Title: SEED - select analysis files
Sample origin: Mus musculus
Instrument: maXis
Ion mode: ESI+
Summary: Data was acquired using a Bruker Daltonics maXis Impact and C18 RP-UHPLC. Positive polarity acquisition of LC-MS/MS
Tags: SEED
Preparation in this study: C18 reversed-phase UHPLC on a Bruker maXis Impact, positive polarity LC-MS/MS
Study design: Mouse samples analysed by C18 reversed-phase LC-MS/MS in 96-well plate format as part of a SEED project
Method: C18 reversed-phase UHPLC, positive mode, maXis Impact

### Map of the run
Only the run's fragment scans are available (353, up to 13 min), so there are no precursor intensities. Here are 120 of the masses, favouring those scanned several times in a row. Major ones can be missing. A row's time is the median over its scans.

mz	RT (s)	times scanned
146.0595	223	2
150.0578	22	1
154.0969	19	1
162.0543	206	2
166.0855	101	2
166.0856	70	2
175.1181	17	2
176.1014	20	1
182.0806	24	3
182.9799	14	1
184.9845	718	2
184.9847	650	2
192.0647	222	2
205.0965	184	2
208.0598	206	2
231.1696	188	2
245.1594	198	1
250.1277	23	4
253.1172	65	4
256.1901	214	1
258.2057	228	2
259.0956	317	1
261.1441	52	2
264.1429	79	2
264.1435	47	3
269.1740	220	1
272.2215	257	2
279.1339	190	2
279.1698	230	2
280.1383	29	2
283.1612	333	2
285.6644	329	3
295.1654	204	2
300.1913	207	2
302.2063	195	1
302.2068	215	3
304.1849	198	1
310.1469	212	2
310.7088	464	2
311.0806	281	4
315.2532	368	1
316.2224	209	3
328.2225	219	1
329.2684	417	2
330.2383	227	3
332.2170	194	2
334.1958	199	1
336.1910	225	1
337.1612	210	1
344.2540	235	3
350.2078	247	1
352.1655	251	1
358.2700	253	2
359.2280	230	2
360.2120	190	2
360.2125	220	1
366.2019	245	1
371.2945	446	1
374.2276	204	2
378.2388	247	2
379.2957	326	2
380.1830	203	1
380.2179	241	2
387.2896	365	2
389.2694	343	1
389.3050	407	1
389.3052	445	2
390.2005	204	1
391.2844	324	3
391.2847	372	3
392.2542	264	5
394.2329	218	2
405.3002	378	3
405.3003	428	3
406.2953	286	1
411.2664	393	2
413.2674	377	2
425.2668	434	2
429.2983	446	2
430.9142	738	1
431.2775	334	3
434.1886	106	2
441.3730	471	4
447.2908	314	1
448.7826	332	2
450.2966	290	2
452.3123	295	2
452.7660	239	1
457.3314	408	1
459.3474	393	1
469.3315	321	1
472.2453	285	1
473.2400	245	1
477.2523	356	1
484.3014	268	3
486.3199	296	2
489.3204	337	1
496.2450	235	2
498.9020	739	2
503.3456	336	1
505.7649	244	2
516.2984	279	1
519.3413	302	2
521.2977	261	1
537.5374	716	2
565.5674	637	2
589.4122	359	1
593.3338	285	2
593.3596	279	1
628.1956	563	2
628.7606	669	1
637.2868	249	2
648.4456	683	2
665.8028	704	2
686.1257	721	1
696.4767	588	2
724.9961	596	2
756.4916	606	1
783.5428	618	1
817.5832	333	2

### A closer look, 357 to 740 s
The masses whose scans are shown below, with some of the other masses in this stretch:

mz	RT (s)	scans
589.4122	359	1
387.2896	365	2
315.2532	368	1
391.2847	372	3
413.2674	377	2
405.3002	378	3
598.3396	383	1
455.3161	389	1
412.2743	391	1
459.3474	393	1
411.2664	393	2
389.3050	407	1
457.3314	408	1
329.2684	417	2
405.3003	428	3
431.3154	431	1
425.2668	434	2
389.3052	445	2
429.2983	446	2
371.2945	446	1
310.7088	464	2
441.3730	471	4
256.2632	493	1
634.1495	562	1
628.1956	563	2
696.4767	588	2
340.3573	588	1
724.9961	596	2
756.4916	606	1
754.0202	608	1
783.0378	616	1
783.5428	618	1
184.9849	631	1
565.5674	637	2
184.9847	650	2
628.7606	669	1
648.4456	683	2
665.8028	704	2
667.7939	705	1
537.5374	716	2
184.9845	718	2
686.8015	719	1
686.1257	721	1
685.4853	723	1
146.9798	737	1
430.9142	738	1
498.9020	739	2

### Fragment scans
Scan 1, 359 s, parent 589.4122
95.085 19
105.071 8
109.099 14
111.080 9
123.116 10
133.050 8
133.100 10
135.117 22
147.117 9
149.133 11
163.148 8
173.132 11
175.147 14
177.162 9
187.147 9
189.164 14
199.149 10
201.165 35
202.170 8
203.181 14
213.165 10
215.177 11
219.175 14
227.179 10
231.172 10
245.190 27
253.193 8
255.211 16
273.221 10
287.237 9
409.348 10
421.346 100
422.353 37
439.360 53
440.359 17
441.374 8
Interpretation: C35H57O7+; most likely C35H56O7 as [M+H]+. No structure assigned. Confidence 0.77.
Peak formulas, by exact mass:
- 95.085 C7H11+
- 109.099 C8H13+
- 111.080 C7H11O+
- 123.116 C9H15+
- 133.050 C5H9O4+
- 133.100 C10H13+
- 135.117 C10H15+
- 147.117 C11H15+
- 149.133 C11H17+
- 163.148 C12H19+
- 173.132 C13H17+
- 175.147 C13H19+
- 177.162 C13H21+
- 187.147 C14H19+
- 189.164 C14H21+
- 199.149 C15H19+
- 201.165 C15H21+
- 213.165 C16H21+
- 215.177 C16H23+
- 219.175 C15H23O+
- 227.179 C17H23+
- 231.172 C16H23O+
- 245.190 C17H25O+
- 253.193 C19H25+
- 255.211 C19H27+
- 273.221 C19H29O+
- 287.237 C20H31O+
- 409.348 C29H45O+
- 421.346 C30H45O+
- 439.360 C30H47O2+
- 441.374 C30H49O2+

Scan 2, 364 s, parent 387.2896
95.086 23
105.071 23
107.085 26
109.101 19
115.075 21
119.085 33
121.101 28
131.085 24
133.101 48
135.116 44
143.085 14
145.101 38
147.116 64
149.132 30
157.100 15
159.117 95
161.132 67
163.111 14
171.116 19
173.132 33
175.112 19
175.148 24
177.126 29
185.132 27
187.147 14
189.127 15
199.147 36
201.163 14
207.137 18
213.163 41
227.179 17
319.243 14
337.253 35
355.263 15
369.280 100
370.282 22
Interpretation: Likely COC(=O)CCC(C)C1CCC2C3C(O)C(O)C4CC(O)CCC4(C)C3CCC12C or a close isomer (C25H42O5, [M+H-2H2O]+). Confidence 0.84.
Peak formulas, by exact mass:
- 95.086 C7H11+
- 105.071 C8H9+
- 107.085 C8H11+
- 109.101 C8H13+
- 115.075 C6H11O2+
- 119.085 C9H11+
- 121.101 C9H13+
- 131.085 C10H11+
- 133.101 C10H13+
- 135.116 C10H15+
- 143.085 C11H11+
- 145.101 C11H13+
- 147.116 C11H15+
- 149.132 C11H17+
- 157.100 C12H13+
- 159.117 C12H15+
- 161.132 C12H17+
- 163.111 C11H15O+
- 171.116 C13H15+
- 173.132 C13H17+
- 175.112 C12H15O+
- 175.148 C13H19+
- 177.126 C12H17O+
- 185.132 C14H17+
- 187.147 C14H19+
- 189.127 C13H17O+
- 199.147 C15H19+
- 201.163 C15H21+
- 207.137 C13H19O2+
- 213.163 C16H21+
- 227.179 C17H23+
- 319.243 C24H31+
- 337.253 C24H33O+
- 355.263 C24H35O2+ loss of CH4O
- 369.280 C25H37O2+ loss of H2O
Candidates, with the chance of each:
- COC(=O)CCC(C)C1CCC2C3C(O)C(O)C4CC(O)CCC4(C)C3CCC12C as [M+H-2H2O]+, p=23%
- COC(=O)CCC(C)C1CCC2C3C(O)CC4(O)CC(O)CCC4(C)C3CCC12C as [M+H-2H2O]+, p=8%
- COC(=O)CCC(C)C1CCC2C3CC(=O)C4CC(O)CCC4(C)C3CCC12C as [M+H-H2O]+, p=4%
- none of these, p=65%

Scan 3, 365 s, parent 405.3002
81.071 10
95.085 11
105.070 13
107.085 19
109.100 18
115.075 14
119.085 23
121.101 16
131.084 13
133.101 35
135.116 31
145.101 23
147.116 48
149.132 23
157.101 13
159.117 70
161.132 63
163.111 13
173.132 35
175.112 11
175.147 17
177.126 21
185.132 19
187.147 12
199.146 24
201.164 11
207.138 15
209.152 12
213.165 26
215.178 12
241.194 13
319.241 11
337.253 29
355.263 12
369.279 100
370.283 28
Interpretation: C25H41O4+; most likely C25H40O4 as [M+H]+. No structure assigned. Confidence 0.96. Class: Steroids and steroid derivatives.
Peak formulas, by exact mass:
- 81.071 C6H9+
- 95.085 C7H11+
- 105.070 C8H9+
- 107.085 C8H11+
- 109.100 C8H13+
- 115.075 C6H11O2+
- 119.085 C9H11+
- 121.101 C9H13+
- 131.084 C10H11+
- 133.101 C10H13+
- 135.116 C10H15+
- 145.101 C11H13+
- 147.116 C11H15+
- 149.132 C11H17+
- 157.101 C12H13+
- 159.117 C12H15+
- 161.132 C12H17+
- 163.111 C11H15O+
- 173.132 C13H17+
- 175.112 C12H15O+
- 175.147 C13H19+
- 177.126 C12H17O+
- 185.132 C14H17+
- 187.147 C14H19+
- 199.146 C15H19+
- 201.164 C15H21+
- 207.138 C13H19O2+
- 209.152 C13H21O2+
- 213.165 C16H21+
- 215.178 C16H23+
- 241.194 C18H25+
- 319.241 C24H31+
- 337.253 C24H33O+
- 355.263 C24H35O2+
- 369.279 C25H37O2+ loss of 2 H2O
Candidates for C25H40O4 [M+H]+, with the chance of each:
- COC(=O)CCC(C)C1CCC2C3C(=O)CC4CC(O)CCC4(C)C3CCC12C, p=24%
- COC(=O)CCC(C)C1CCC2C3CC(=O)C4CC(O)CCC4(C)C3CCC12C, p=8%
- none of these, p=68%

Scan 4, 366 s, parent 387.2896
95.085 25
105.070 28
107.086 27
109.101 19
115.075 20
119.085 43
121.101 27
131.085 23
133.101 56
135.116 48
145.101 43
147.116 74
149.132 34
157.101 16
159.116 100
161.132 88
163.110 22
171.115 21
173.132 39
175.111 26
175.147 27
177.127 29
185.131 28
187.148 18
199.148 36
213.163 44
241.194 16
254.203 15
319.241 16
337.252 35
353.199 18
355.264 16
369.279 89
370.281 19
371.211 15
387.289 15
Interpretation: Likely COC(=O)CCC(C)C1CCC2C3C(O)C(O)C4CC(O)CCC4(C)C3CCC12C or a close isomer (C25H42O5, [M+H-2H2O]+). Confidence 0.84.
Peak formulas, by exact mass:
- 95.085 C7H11+
- 105.070 C8H9+
- 107.086 C8H11+
- 109.101 C8H13+
- 115.075 C6H11O2+
- 119.085 C9H11+
- 121.101 C9H13+
- 131.085 C10H11+
- 133.101 C10H13+
- 135.116 C10H15+
- 145.101 C11H13+
- 147.116 C11H15+
- 149.132 C11H17+
- 157.101 C12H13+
- 159.116 C12H15+
- 161.132 C12H17+
- 163.110 C11H15O+
- 171.115 C13H15+
- 173.132 C13H17+
- 175.111 C12H15O+
- 175.147 C13H19+
- 177.127 C12H17O+
- 185.131 C14H17+
- 187.148 C14H19+
- 199.148 C15H19+
- 213.163 C16H21+
- 241.194 C18H25+
- 319.241 C24H31+
- 337.252 C24H33O+
- 355.264 C24H35O2+ loss of CH4O
- 369.279 C25H37O2+ loss of H2O
- 387.289 precursor
Candidates, with the chance of each:
- COC(=O)CCC(C)C1CCC2C3C(O)C(O)C4CC(O)CCC4(C)C3CCC12C as [M+H-2H2O]+, p=23%
- COC(=O)CCC(C)C1CCC2C3C(O)CC4(O)CC(O)CCC4(C)C3CCC12C as [M+H-2H2O]+, p=8%
- COC(=O)CCC(C)C1CCC2C3CC(=O)C4CC(O)CCC4(C)C3CCC12C as [M+H-H2O]+, p=4%
- none of these, p=65%

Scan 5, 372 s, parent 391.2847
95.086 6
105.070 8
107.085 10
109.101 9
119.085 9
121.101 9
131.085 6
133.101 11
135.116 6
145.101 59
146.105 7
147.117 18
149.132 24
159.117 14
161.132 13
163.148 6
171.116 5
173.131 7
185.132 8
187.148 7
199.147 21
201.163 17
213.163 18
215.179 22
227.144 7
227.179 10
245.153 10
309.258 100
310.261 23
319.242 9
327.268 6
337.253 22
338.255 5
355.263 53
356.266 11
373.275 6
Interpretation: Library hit: 12-Ketolithocholic acid; C24H38O4; [M+H]+; CC(CCC(=O)O)C1CCC2C3CCC4CC(O)CCC4(C)C3CC(=O)C12C.
Peak formulas, by exact mass:
- 95.086 C7H11+
- 105.070 C8H9+
- 107.085 C8H11+
- 109.101 C8H13+
- 119.085 C9H11+
- 121.101 C9H13+
- 131.085 C10H11+
- 133.101 C10H13+
- 135.116 C10H15+
- 145.101 C11H13+
- 147.117 C11H15+
- 149.132 C11H17+
- 159.117 C12H15+
- 161.132 C12H17+
- 163.148 C12H19+
- 171.116 C13H15+
- 173.131 C13H17+
- 185.132 C14H17+
- 187.148 C14H19+
- 199.147 C15H19+
- 201.163 C15H21+
- 213.163 C16H21+
- 215.179 C16H23+
- 227.179 C17H23+
- 245.153 C16H21O2+
- 309.258 C23H33+
- 319.242 C24H31+
- 327.268 C23H35O+ loss of CH2O2 + H2O
- 337.253 C24H33O+ loss of 3 H2O
- 355.263 C24H35O2+ loss of 2 H2O
- 373.275 C24H37O3+ loss of H2O

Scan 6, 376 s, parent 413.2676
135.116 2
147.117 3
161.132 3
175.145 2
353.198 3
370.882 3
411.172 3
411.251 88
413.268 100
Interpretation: Comes out with scan 5, and the two masses fit one molecule, C24H38O4, as [M+H]+ there and [M+Na]+ here. So this ion is probably C24H38NaO4+.

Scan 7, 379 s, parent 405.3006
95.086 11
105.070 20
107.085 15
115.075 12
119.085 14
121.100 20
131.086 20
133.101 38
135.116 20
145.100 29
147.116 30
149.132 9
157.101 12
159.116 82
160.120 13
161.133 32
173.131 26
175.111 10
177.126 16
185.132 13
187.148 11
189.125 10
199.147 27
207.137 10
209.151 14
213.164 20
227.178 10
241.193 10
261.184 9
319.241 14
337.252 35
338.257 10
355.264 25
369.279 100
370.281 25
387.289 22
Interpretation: C25H41O4+; most likely C25H40O4 as [M+H]+. No structure assigned. Confidence 0.96.
Peak formulas, by exact mass:
- 95.086 C7H11+
- 105.070 C8H9+
- 107.085 C8H11+
- 115.075 C6H11O2+
- 119.085 C9H11+
- 121.100 C9H13+
- 131.086 C10H11+
- 133.101 C10H13+
- 135.116 C10H15+
- 145.100 C11H13+
- 147.116 C11H15+
- 149.132 C11H17+
- 157.101 C12H13+
- 159.116 C12H15+
- 161.133 C12H17+
- 173.131 C13H17+
- 175.111 C12H15O+
- 177.126 C12H17O+
- 185.132 C14H17+
- 187.148 C14H19+
- 189.125 C13H17O+
- 199.147 C15H19+
- 207.137 C13H19O2+
- 209.151 C13H21O2+
- 213.164 C16H21+
- 227.178 C17H23+
- 241.193 C18H25+
- 261.184 C17H25O2+
- 319.241 C24H31+
- 337.252 C24H33O+
- 355.264 C24H35O2+
- 369.279 C25H37O2+ loss of 2 H2O
- 387.289 C25H39O3+ loss of H2O
Candidates for C25H40O4 [M+H]+, with the chance of each:
- COC(=O)CCC(C)C1CCC2C3C(=O)CC4CC(O)CCC4(C)C3CCC12C, p=24%
- COC(=O)CCC(C)C1CCC2C3CC(=O)C4CC(O)CCC4(C)C3CCC12C, p=8%
- none of these, p=68%

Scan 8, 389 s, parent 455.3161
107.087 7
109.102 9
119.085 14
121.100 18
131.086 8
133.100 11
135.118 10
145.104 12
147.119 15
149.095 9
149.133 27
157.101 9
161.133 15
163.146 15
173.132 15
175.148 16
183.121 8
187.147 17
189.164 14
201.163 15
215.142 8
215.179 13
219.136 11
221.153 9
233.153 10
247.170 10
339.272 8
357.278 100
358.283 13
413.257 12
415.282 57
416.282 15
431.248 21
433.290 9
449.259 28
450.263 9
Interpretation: Ion formula C29H43O4+; adduct and structure open. This scan alone may not settle the call. Confidence 0.96.
Peak formulas, by exact mass:
- 109.102 C8H13+
- 119.085 C9H11+
- 121.100 C9H13+
- 131.086 C10H11+
- 133.100 C10H13+
- 135.118 C10H15+
- 149.095 C10H13O+
- 149.133 C11H17+
- 157.101 C12H13+
- 161.133 C12H17+
- 163.146 C12H19+
- 173.132 C13H17+
- 175.148 C13H19+
- 187.147 C14H19+
- 189.164 C14H21+
- 201.163 C15H21+
- 215.142 C15H19O+
- 215.179 C16H23+
- 219.136 C14H19O2+
- 221.153 C14H21O2+
- 233.153 C15H21O2+
- 247.170 C16H23O2+
- 357.278 C24H37O2+ loss of C5H6O2
- 415.282 C26H39O4+ loss of C3H4

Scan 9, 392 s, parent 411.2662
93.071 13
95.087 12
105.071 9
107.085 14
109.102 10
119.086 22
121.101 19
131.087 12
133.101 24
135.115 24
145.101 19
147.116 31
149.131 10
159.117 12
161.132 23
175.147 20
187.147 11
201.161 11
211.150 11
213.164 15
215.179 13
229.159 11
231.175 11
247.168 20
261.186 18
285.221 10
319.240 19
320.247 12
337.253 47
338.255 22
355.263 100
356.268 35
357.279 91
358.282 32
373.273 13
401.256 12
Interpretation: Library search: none. Formula: undetermined. Fragments with one fitting formula: 159.117 C12H15+, 145.101 C11H13+, 133.101 C10H13+, 119.086 C9H11+, 109.102 C8H13+, 107.085 C8H11+, 105.071 C8H9+, 93.071 C7H9+.

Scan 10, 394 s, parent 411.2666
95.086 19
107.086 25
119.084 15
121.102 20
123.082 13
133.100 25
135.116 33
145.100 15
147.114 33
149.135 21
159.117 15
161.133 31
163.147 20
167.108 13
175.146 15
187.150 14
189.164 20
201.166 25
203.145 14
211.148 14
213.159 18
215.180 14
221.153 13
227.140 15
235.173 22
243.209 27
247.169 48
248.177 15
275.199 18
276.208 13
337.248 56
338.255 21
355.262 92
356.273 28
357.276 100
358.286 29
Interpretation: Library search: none. Formula: undetermined. Fragments with one fitting formula: 161.133 C12H17+, 159.117 C12H15+, 123.082 C8H11O+, 121.102 C9H13+, 107.086 C8H11+, 95.086 C7H11+.

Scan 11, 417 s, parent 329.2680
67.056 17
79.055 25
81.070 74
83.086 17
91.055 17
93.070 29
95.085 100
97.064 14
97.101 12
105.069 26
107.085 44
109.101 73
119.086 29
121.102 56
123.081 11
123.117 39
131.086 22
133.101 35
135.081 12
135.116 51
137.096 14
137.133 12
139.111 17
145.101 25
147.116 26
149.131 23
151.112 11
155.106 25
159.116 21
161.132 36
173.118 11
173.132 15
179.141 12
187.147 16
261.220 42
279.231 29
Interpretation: Tentatively the lipid FA 18:1;O2 methyl ester (C19H36O4, [M+H]+). Confidence 0.60.
Peak formulas, by exact mass:
- 79.055 C6H7+
- 81.070 C6H9+
- 83.086 C6H11+
- 91.055 C7H7+
- 93.070 C7H9+
- 95.085 C7H11+
- 97.064 C6H9O+
- 97.101 C7H13+
- 105.069 C8H9+
- 107.085 C8H11+
- 109.101 C8H13+
- 119.086 C9H11+
- 121.102 C9H13+
- 123.081 C8H11O+
- 123.117 C9H15+
- 131.086 C10H11+
- 133.101 C10H13+
- 135.081 C9H11O+
- 135.116 C10H15+
- 137.096 C9H13O+
- 137.133 C10H17+
- 139.111 C9H15O+
- 145.101 C11H13+
- 147.116 C11H15+
- 149.131 C11H17+
- 151.112 C10H15O+
- 155.106 C9H15O2+
- 159.116 C12H15+
- 161.132 C12H17+
- 173.118 C9H17O3+
- 173.132 C13H17+
- 179.141 C12H19O+
- 261.220 C18H29O+
- 279.231 C18H31O2+

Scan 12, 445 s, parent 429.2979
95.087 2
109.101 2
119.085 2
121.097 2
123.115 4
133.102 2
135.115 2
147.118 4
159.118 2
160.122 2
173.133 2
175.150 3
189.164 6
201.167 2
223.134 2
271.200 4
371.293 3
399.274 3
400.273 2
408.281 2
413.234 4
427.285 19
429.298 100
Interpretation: Ion formula probably C27H41O4+. This scan alone may not settle the call.

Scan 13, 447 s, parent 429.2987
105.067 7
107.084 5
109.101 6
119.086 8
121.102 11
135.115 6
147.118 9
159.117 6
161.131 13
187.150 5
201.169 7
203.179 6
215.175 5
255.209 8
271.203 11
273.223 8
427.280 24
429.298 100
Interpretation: Ion formula probably C27H41O4+. Confidence 0.81.
Peak formulas, by exact mass:
- 107.084 C8H11+
- 109.101 C8H13+
- 119.086 C9H11+
- 121.102 C9H13+
- 147.118 C11H15+
- 159.117 C12H15+
- 161.131 C12H17+
- 203.179 C15H23+
- 255.209 C19H27+
- 271.203 C19H27O+
- 273.223 C19H29O+
- 429.298 precursor

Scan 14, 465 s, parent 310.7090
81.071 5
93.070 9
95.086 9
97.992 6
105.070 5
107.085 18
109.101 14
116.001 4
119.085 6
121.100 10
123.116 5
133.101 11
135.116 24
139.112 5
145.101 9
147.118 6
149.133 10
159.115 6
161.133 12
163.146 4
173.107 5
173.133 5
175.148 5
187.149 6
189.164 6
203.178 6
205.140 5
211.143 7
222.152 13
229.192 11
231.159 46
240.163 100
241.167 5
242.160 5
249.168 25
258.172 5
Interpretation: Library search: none. Formula: undetermined. Fragments with one fitting formula: 107.085 C8H11+, 95.086 C7H11+, 93.070 C7H9+.

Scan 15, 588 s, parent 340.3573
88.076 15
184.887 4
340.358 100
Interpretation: Ion formula probably C22H46NO+. Confidence 0.87.
Peak formulas, by exact mass:
- 88.076 C4H10NO+
- 340.358 precursor

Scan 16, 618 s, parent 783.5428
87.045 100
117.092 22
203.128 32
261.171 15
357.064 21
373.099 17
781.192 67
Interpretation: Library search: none. Formula: undetermined. Fragments with one fitting formula: 117.092 C6H13O2+, 87.045 C4H7O2+.

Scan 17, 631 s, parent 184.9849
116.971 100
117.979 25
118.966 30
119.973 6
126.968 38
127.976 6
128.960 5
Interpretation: Likely inorganic or metal-containing ion. Confidence 0.80.

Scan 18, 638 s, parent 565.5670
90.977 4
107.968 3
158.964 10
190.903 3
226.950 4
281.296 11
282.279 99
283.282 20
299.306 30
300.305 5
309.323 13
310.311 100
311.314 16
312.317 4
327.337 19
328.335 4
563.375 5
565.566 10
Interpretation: Likely N-[2-(hexadecanoylamino)ethyl]octadecanamide, CCCCCCCCCCCCCCCCCC(=O)NCCNC(=O)CCCCCCCCCCCCCCC or a close isomer (C36H72N2O2, [M+H]+). Confidence 0.73.
Peak formulas, by exact mass:
- 281.296 C18H37N2+
- 282.279 C18H36NO+
- 299.306 C18H39N2O+
- 309.323 C20H41N2+
- 310.311 C20H40NO+
- 327.337 C20H43N2O+
- 565.566 precursor

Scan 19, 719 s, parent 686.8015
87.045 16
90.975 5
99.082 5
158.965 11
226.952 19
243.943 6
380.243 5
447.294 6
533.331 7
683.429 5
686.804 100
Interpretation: Likely inorganic or metal-containing ion. Confidence 0.80.

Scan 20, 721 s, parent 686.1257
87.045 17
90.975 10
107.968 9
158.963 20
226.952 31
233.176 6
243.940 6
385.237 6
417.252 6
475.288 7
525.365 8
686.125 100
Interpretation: Likely inorganic or metal-containing ion. Confidence 0.80.

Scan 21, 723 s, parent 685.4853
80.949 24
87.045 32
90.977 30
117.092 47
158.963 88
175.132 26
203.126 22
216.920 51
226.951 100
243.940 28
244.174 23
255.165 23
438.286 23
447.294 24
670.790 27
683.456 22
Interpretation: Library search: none. Formula: undetermined. Fragments with one fitting formula: 117.092 C6H13O2+, 87.045 C4H7O2+.

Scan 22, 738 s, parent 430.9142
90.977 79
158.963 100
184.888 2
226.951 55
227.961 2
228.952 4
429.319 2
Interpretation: Likely salt cluster ion. Confidence 0.80.

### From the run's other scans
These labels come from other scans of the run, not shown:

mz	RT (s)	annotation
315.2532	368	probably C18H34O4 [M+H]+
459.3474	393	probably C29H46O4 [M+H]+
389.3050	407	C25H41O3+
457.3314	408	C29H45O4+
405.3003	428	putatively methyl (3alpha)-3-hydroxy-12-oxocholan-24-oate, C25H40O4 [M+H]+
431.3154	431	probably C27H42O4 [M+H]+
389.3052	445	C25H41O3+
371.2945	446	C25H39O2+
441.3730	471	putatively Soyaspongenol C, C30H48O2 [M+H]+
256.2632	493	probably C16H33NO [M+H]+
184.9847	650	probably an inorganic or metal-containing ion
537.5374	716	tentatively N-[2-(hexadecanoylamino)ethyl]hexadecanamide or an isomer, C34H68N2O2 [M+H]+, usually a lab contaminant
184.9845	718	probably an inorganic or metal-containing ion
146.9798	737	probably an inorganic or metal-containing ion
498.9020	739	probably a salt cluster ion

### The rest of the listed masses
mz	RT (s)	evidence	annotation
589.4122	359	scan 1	probably C35H56O7 [M+H]+
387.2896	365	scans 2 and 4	likely COC(=O)CCC(C)C1CCC2C3C(O)C(O)C4CC(O)CCC4(C)C3CCC12C or an isomer, C25H42O5 [M+H-2H2O]+
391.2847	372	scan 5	putatively 12-Ketolithocholic acid, C24H38O4 [M+H]+
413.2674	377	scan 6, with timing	probably [M+Na]+ of the molecule that gives 391.2847 (putatively 12-Ketolithocholic acid)
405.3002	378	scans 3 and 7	probably C25H40O4 [M+H]+
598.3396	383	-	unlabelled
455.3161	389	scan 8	probably C29H43O4+
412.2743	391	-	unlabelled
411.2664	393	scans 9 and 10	unlabelled
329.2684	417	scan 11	tentatively FA 18:1;O2 methyl ester, C19H36O4 [M+H]+
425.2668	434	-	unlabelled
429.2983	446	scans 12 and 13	tentatively C27H41O4+
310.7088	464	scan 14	unlabelled
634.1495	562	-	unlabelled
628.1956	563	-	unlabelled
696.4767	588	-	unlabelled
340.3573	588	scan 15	tentatively C22H46NO+
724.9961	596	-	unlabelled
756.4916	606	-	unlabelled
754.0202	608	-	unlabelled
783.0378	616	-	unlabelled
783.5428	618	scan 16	unlabelled
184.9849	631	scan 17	probably an inorganic or metal-containing ion
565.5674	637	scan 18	likely N-[2-(hexadecanoylamino)ethyl]octadecanamide or an isomer, C36H72N2O2 [M+H]+, usually a lab contaminant
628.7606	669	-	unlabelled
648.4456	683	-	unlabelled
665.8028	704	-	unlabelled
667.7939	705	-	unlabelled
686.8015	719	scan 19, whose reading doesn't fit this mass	unlabelled
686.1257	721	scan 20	probably an inorganic or metal-containing ion
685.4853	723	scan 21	unlabelled
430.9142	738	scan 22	probably a salt cluster ion

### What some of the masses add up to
- At 372 s, 2 masses probably come from one molecule, putatively 12-Ketolithocholic acid (C24H38O4): 391.2847 [M+H]+ and 413.2674 [M+Na]+.